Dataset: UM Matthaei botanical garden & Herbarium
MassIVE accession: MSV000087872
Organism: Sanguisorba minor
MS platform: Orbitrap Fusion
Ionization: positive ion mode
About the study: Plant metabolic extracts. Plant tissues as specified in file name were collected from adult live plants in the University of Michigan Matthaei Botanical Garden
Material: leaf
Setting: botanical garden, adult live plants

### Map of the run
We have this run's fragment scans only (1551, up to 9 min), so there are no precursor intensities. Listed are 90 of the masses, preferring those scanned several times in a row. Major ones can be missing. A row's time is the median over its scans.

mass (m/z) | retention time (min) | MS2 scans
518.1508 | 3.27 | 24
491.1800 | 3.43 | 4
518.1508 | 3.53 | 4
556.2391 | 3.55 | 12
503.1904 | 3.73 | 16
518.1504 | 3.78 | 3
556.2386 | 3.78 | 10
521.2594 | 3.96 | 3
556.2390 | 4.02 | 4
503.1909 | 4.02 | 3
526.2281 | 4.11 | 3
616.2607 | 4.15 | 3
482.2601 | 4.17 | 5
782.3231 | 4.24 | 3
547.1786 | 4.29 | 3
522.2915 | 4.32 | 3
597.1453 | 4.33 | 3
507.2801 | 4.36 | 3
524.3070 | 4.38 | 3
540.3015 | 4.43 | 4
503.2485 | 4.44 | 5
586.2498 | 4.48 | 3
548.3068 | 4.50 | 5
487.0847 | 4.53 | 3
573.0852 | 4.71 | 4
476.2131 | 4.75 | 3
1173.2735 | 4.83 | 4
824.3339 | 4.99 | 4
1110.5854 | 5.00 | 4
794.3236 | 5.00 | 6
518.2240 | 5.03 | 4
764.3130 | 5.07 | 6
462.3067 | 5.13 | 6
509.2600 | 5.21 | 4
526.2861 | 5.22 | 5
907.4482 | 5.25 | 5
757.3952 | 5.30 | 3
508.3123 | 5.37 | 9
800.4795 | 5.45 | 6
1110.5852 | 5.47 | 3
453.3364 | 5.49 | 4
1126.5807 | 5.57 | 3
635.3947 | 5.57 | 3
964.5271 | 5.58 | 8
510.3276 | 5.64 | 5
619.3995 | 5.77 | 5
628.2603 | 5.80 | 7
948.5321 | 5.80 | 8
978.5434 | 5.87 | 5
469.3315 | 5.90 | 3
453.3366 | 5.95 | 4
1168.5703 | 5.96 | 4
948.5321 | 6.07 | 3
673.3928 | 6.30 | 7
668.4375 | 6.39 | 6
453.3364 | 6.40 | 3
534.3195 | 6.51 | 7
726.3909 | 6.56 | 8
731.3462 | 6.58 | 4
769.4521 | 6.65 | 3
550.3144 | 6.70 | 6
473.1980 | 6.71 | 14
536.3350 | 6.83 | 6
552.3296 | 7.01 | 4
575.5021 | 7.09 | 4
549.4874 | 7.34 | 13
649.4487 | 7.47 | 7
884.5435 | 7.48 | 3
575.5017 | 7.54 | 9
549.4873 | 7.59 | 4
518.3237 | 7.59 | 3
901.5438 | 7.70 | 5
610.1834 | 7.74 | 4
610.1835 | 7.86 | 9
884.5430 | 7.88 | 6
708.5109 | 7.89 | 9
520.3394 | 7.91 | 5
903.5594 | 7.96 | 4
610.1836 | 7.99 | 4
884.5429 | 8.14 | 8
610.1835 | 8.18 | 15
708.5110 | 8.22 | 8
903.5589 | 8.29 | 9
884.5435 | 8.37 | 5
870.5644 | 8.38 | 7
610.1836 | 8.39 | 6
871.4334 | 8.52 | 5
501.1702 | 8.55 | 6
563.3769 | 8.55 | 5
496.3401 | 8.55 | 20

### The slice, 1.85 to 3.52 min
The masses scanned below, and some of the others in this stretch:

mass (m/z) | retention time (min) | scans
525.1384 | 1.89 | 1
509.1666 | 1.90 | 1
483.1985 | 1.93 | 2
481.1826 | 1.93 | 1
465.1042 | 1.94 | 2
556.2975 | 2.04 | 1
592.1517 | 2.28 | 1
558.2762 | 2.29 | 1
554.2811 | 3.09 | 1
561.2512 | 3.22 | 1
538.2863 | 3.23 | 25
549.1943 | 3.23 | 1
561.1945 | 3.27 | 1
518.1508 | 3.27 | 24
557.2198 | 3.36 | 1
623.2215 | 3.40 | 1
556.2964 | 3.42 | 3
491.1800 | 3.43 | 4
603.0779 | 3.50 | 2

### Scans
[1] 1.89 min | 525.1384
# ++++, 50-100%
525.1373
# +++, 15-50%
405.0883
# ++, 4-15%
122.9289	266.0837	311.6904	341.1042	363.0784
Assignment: Best ion formula, uncertain: C25H26NaO11+. This ion alone may not settle the call.

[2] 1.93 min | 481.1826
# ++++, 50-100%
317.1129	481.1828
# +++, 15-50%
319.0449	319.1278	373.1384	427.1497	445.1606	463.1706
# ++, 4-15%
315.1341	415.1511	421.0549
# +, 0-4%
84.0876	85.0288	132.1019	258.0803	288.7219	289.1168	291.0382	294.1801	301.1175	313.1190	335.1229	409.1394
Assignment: Precursor loses 2 H2O to 445.1606. Ranked ion formulas (unconfirmed): C22H29N2O10+ 0.39; C23H33N2O5S2+ 0.09.

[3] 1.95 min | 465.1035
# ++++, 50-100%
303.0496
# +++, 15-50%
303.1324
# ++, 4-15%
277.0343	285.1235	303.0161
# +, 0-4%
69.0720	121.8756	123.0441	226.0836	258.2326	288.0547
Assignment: Composition C21H21O12+; not identified further. Likely class: Flavonoids.
Fragment ions: 277.0343 C13H9O7+; 303.0496 C15H11O7+

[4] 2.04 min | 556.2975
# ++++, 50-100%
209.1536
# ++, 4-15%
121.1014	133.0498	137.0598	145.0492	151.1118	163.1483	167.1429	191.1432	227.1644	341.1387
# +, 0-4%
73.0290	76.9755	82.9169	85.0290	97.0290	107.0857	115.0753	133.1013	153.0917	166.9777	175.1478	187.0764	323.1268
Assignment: C24H46NO13+; most likely C24H42O13 as [M+NH4]+. No structure assigned.
Fragment ions: 121.1014 C9H13+; 133.0498 C5H9O4+; 137.0598 C8H9O2+; 145.0492 C6H9O4+; 151.1118 C10H15O+; 163.1483 C12H19+; 167.1429 C11H19O+; 191.1432 C13H19O+; 209.1536 C13H21O2+; 227.1644 C13H23O3+

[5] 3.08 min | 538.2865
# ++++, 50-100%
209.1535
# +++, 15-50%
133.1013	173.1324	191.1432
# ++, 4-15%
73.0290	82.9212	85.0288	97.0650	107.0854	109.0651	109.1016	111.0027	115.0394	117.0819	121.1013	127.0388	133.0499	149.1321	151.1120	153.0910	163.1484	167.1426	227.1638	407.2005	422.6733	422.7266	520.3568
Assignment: C24H44NO12+; most likely C24H40O12 as [M+NH4]+. No structure assigned.
Fragment ions: 73.0290 C3H5O2+; 85.0288 C4H5O2+; 97.0650 C6H9O+; 107.0854 C8H11+; 109.0651 C7H9O+; 109.1016 C8H13+; 115.0394 C5H7O3+; 121.1013 C9H13+; 127.0388 C6H7O3+; 133.0499 C5H9O4+; 133.1013 C10H13+; 149.1321 C11H17+; 151.1120 C10H15O+; 153.0910 C9H13O2+; 163.1484 C12H19+; 167.1426 C11H19O+; 173.1324 C13H17+; 191.1432 C13H19O+; 209.1535 C13H21O2+; 227.1638 C13H23O3+

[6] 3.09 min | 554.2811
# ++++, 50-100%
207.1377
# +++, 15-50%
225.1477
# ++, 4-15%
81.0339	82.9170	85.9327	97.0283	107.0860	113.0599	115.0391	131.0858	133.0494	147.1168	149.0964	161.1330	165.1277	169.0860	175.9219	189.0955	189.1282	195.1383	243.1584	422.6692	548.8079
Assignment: C24H44NO13+; most likely C24H40O13 as [M+NH4]+. No structure assigned.
Fragment ions: 81.0339 C5H5O+; 97.0283 C5H5O2+; 107.0860 C8H11+; 113.0599 C6H9O2+; 115.0391 C5H7O3+; 131.0858 C10H11+; 133.0494 C5H9O4+; 147.1168 C11H15+; 149.0964 C10H13O+; 161.1330 C12H17+; 165.1277 C11H17O+; 169.0860 C9H13O3+; 189.1282 C13H17O+; 195.1383 C12H19O2+; 207.1377 C13H19O2+; 225.1477 C13H21O3+; 243.1584 C13H23O4+

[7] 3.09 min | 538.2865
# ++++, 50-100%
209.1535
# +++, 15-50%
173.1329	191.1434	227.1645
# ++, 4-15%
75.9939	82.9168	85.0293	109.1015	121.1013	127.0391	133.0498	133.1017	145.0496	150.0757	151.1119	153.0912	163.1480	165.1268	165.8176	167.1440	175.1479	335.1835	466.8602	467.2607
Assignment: C24H44NO12+; most likely C24H40O12 as [M+NH4]+. No structure assigned.
Fragment ions: 85.0293 C4H5O2+; 109.1015 C8H13+; 121.1013 C9H13+; 127.0391 C6H7O3+; 133.0498 C5H9O4+; 133.1017 C10H13+; 145.0496 C6H9O4+; 150.0757 C5H12NO4+; 151.1119 C10H15O+; 153.0912 C9H13O2+; 163.1480 C12H19+; 165.1268 C11H17O+; 167.1440 C11H19O+; 173.1329 C13H17+; 175.1479 C13H19+; 191.1434 C13H19O+; 209.1535 C13H21O2+; 227.1645 C13H23O3+

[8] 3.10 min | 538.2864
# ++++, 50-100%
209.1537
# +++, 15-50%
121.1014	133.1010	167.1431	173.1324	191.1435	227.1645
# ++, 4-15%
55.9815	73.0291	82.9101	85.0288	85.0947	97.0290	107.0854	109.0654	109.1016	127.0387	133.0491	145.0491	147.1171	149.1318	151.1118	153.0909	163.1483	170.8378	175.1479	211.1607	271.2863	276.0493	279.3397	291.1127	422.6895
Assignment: C24H44NO12+; most likely C24H40O12 as [M+NH4]+. No structure assigned.
Fragment ions: 73.0291 C3H5O2+; 85.0288 C4H5O2+; 97.0290 C5H5O2+; 107.0854 C8H11+; 109.0654 C7H9O+; 109.1016 C8H13+; 121.1014 C9H13+; 127.0387 C6H7O3+; 133.0491 C5H9O4+; 133.1010 C10H13+; 145.0491 C6H9O4+; 147.1171 C11H15+; 149.1318 C11H17+; 151.1118 C10H15O+; 153.0909 C9H13O2+; 163.1483 C12H19+; 167.1431 C11H19O+; 173.1324 C13H17+; 175.1479 C13H19+; 191.1435 C13H19O+; 209.1537 C13H21O2+; 227.1645 C13H23O3+; 276.0493 C13H10NO6+

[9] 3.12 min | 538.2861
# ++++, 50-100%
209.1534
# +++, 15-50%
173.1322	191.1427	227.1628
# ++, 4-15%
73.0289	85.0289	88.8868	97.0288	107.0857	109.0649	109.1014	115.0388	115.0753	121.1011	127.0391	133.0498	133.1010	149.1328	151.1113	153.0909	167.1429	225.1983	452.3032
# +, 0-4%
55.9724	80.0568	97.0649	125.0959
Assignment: C24H44NO12+; most likely C24H40O12 as [M+NH4]+. No structure assigned.
Fragment ions: 73.0289 C3H5O2+; 85.0289 C4H5O2+; 97.0288 C5H5O2+; 107.0857 C8H11+; 109.0649 C7H9O+; 109.1014 C8H13+; 115.0388 C5H7O3+; 115.0753 C6H11O2+; 121.1011 C9H13+; 127.0391 C6H7O3+; 133.0498 C5H9O4+; 133.1010 C10H13+; 149.1328 C11H17+; 151.1113 C10H15O+; 153.0909 C9H13O2+; 167.1429 C11H19O+; 173.1322 C13H17+; 191.1427 C13H19O+; 209.1534 C13H21O2+

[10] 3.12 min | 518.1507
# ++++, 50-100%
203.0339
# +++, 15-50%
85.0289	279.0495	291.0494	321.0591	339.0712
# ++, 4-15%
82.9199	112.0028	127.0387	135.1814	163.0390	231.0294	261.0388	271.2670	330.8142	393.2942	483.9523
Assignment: C21H28NO14+; most likely C21H24O14 as [M+NH4]+. No structure assigned.
Fragment ions: 85.0289 C4H5O2+; 127.0387 C6H7O3+; 163.0390 C9H7O3+; 203.0339 C11H7O4+; 231.0294 C12H7O5+; 261.0388 C13H9O6+; 279.0495 C13H11O7+; 291.0494 C14H11O7+; 339.0712 C15H15O9+

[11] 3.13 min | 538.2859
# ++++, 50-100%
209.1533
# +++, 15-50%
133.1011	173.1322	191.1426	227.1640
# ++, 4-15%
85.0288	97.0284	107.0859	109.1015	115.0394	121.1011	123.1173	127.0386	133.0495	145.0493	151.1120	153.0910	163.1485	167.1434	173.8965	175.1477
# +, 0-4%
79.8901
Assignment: C24H44NO12+; most likely C24H40O12 as [M+NH4]+. No structure assigned.
Fragment ions: 85.0288 C4H5O2+; 97.0284 C5H5O2+; 107.0859 C8H11+; 109.1015 C8H13+; 115.0394 C5H7O3+; 121.1011 C9H13+; 123.1173 C9H15+; 127.0386 C6H7O3+; 133.0495 C5H9O4+; 133.1011 C10H13+; 145.0493 C6H9O4+; 151.1120 C10H15O+; 153.0910 C9H13O2+; 163.1485 C12H19+; 167.1434 C11H19O+; 173.1322 C13H17+; 175.1477 C13H19+; 191.1426 C13H19O+; 209.1533 C13H21O2+; 227.1640 C13H23O3+

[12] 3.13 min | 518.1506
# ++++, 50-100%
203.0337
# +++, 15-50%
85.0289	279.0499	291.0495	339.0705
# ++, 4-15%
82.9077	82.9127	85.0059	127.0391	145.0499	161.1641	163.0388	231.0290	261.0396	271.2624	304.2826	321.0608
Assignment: C21H28NO14+; most likely C21H24O14 as [M+NH4]+. No structure assigned.
Fragment ions: 85.0289 C4H5O2+; 127.0391 C6H7O3+; 145.0499 C6H9O4+; 163.0388 C9H7O3+; 203.0337 C11H7O4+; 231.0290 C12H7O5+; 261.0396 C13H9O6+; 279.0499 C13H11O7+; 291.0495 C14H11O7+; 321.0608 C15H13O8+; 339.0705 C15H15O9+

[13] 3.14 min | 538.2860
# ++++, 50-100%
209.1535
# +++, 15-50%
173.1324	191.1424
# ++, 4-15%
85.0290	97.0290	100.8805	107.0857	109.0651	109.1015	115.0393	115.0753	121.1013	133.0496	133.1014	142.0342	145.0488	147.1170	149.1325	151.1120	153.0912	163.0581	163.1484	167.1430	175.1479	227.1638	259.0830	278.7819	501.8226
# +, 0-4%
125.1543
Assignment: C24H44NO12+; most likely C24H40O12 as [M+NH4]+. No structure assigned.
Fragment ions: 85.0290 C4H5O2+; 97.0290 C5H5O2+; 107.0857 C8H11+; 109.0651 C7H9O+; 109.1015 C8H13+; 115.0393 C5H7O3+; 115.0753 C6H11O2+; 121.1013 C9H13+; 133.0496 C5H9O4+; 133.1014 C10H13+; 145.0488 C6H9O4+; 147.1170 C11H15+; 149.1325 C11H17+; 151.1120 C10H15O+; 153.0912 C9H13O2+; 163.1484 C12H19+; 167.1430 C11H19O+; 173.1324 C13H17+; 175.1479 C13H19+; 191.1424 C13H19O+; 209.1535 C13H21O2+; 227.1638 C13H23O3+; 259.0830 C11H15O7+

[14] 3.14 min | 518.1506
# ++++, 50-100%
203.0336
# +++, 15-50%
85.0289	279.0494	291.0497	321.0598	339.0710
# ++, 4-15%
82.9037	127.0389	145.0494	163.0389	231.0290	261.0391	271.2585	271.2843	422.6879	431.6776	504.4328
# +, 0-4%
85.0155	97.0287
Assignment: C21H28NO14+; most likely C21H24O14 as [M+NH4]+. No structure assigned.
Fragment ions: 85.0289 C4H5O2+; 127.0389 C6H7O3+; 145.0494 C6H9O4+; 163.0389 C9H7O3+; 203.0336 C11H7O4+; 231.0290 C12H7O5+; 261.0391 C13H9O6+; 279.0494 C13H11O7+; 291.0497 C14H11O7+; 321.0598 C15H13O8+; 339.0710 C15H15O9+

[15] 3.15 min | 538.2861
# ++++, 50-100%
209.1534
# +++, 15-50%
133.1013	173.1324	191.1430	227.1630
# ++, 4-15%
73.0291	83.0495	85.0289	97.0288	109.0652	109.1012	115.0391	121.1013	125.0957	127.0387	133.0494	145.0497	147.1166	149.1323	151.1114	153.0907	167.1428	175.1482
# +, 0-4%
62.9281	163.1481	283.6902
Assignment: C24H44NO12+; most likely C24H40O12 as [M+NH4]+. No structure assigned.
Fragment ions: 73.0291 C3H5O2+; 83.0495 C5H7O+; 85.0289 C4H5O2+; 97.0288 C5H5O2+; 109.0652 C7H9O+; 109.1012 C8H13+; 115.0391 C5H7O3+; 121.1013 C9H13+; 125.0957 C8H13O+; 127.0387 C6H7O3+; 133.0494 C5H9O4+; 133.1013 C10H13+; 145.0497 C6H9O4+; 147.1166 C11H15+; 149.1323 C11H17+; 151.1114 C10H15O+; 153.0907 C9H13O2+; 167.1428 C11H19O+; 173.1324 C13H17+; 175.1482 C13H19+; 191.1430 C13H19O+; 209.1534 C13H21O2+

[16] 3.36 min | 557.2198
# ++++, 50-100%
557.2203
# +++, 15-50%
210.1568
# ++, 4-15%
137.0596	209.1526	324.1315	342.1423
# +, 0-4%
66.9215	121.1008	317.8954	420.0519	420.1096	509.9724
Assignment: Best ion formula, uncertain: C24H38NaO13+. This ion alone may not settle the call.

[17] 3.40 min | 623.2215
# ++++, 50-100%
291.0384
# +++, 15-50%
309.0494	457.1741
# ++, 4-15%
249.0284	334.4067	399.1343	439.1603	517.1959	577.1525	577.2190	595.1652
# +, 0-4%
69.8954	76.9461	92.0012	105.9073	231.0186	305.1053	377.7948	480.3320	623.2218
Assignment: Best ion formula, uncertain: C28H38NaO14+. What was isolated is the M+2 isotope of that ion.

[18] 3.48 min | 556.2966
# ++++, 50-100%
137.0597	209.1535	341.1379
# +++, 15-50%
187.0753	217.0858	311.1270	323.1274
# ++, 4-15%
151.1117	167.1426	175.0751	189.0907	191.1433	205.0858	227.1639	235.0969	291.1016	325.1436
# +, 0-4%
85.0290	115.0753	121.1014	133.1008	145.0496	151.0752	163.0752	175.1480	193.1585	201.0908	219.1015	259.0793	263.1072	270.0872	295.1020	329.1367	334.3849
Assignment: C24H46NO13+; most likely C24H42O13 as [M+NH4]+. No structure assigned.
Fragment ions: 137.0597 C8H9O2+; 151.1117 C10H15O+; 167.1426 C11H19O+; 175.0751 C11H11O2+; 187.0753 C12H11O2+; 189.0907 C12H13O2+; 191.1433 C13H19O+; 205.0858 C12H13O3+; 209.1535 C13H21O2+; 217.0858 C13H13O3+; 227.1639 C13H23O3+; 235.0969 C13H15O4+; 291.1016 C19H15O3+

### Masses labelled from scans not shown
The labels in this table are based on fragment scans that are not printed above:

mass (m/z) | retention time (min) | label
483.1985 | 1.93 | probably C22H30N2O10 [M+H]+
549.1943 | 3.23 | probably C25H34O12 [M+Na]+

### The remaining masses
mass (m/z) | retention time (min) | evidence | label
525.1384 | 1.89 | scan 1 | tentatively C25H26NaO11+
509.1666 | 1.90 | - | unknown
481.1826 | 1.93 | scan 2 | unknown
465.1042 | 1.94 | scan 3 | C21H21O12+
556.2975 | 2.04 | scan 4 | probably C24H42O13 [M+NH4]+
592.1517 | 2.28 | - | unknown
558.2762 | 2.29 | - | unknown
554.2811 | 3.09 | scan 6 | probably C24H40O13 [M+NH4]+
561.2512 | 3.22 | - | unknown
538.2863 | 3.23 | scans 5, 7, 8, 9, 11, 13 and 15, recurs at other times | probably C24H40O12 [M+NH4]+ (perhaps background, or a peak's tail)
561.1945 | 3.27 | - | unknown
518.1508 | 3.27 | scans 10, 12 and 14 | probably C21H24O14 [M+NH4]+
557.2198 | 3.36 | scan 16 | tentatively C24H38NaO13+
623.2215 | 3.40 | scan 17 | perhaps an isotope peak of C28H38NaO14+
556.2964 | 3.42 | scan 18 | probably C24H42O13 [M+NH4]+
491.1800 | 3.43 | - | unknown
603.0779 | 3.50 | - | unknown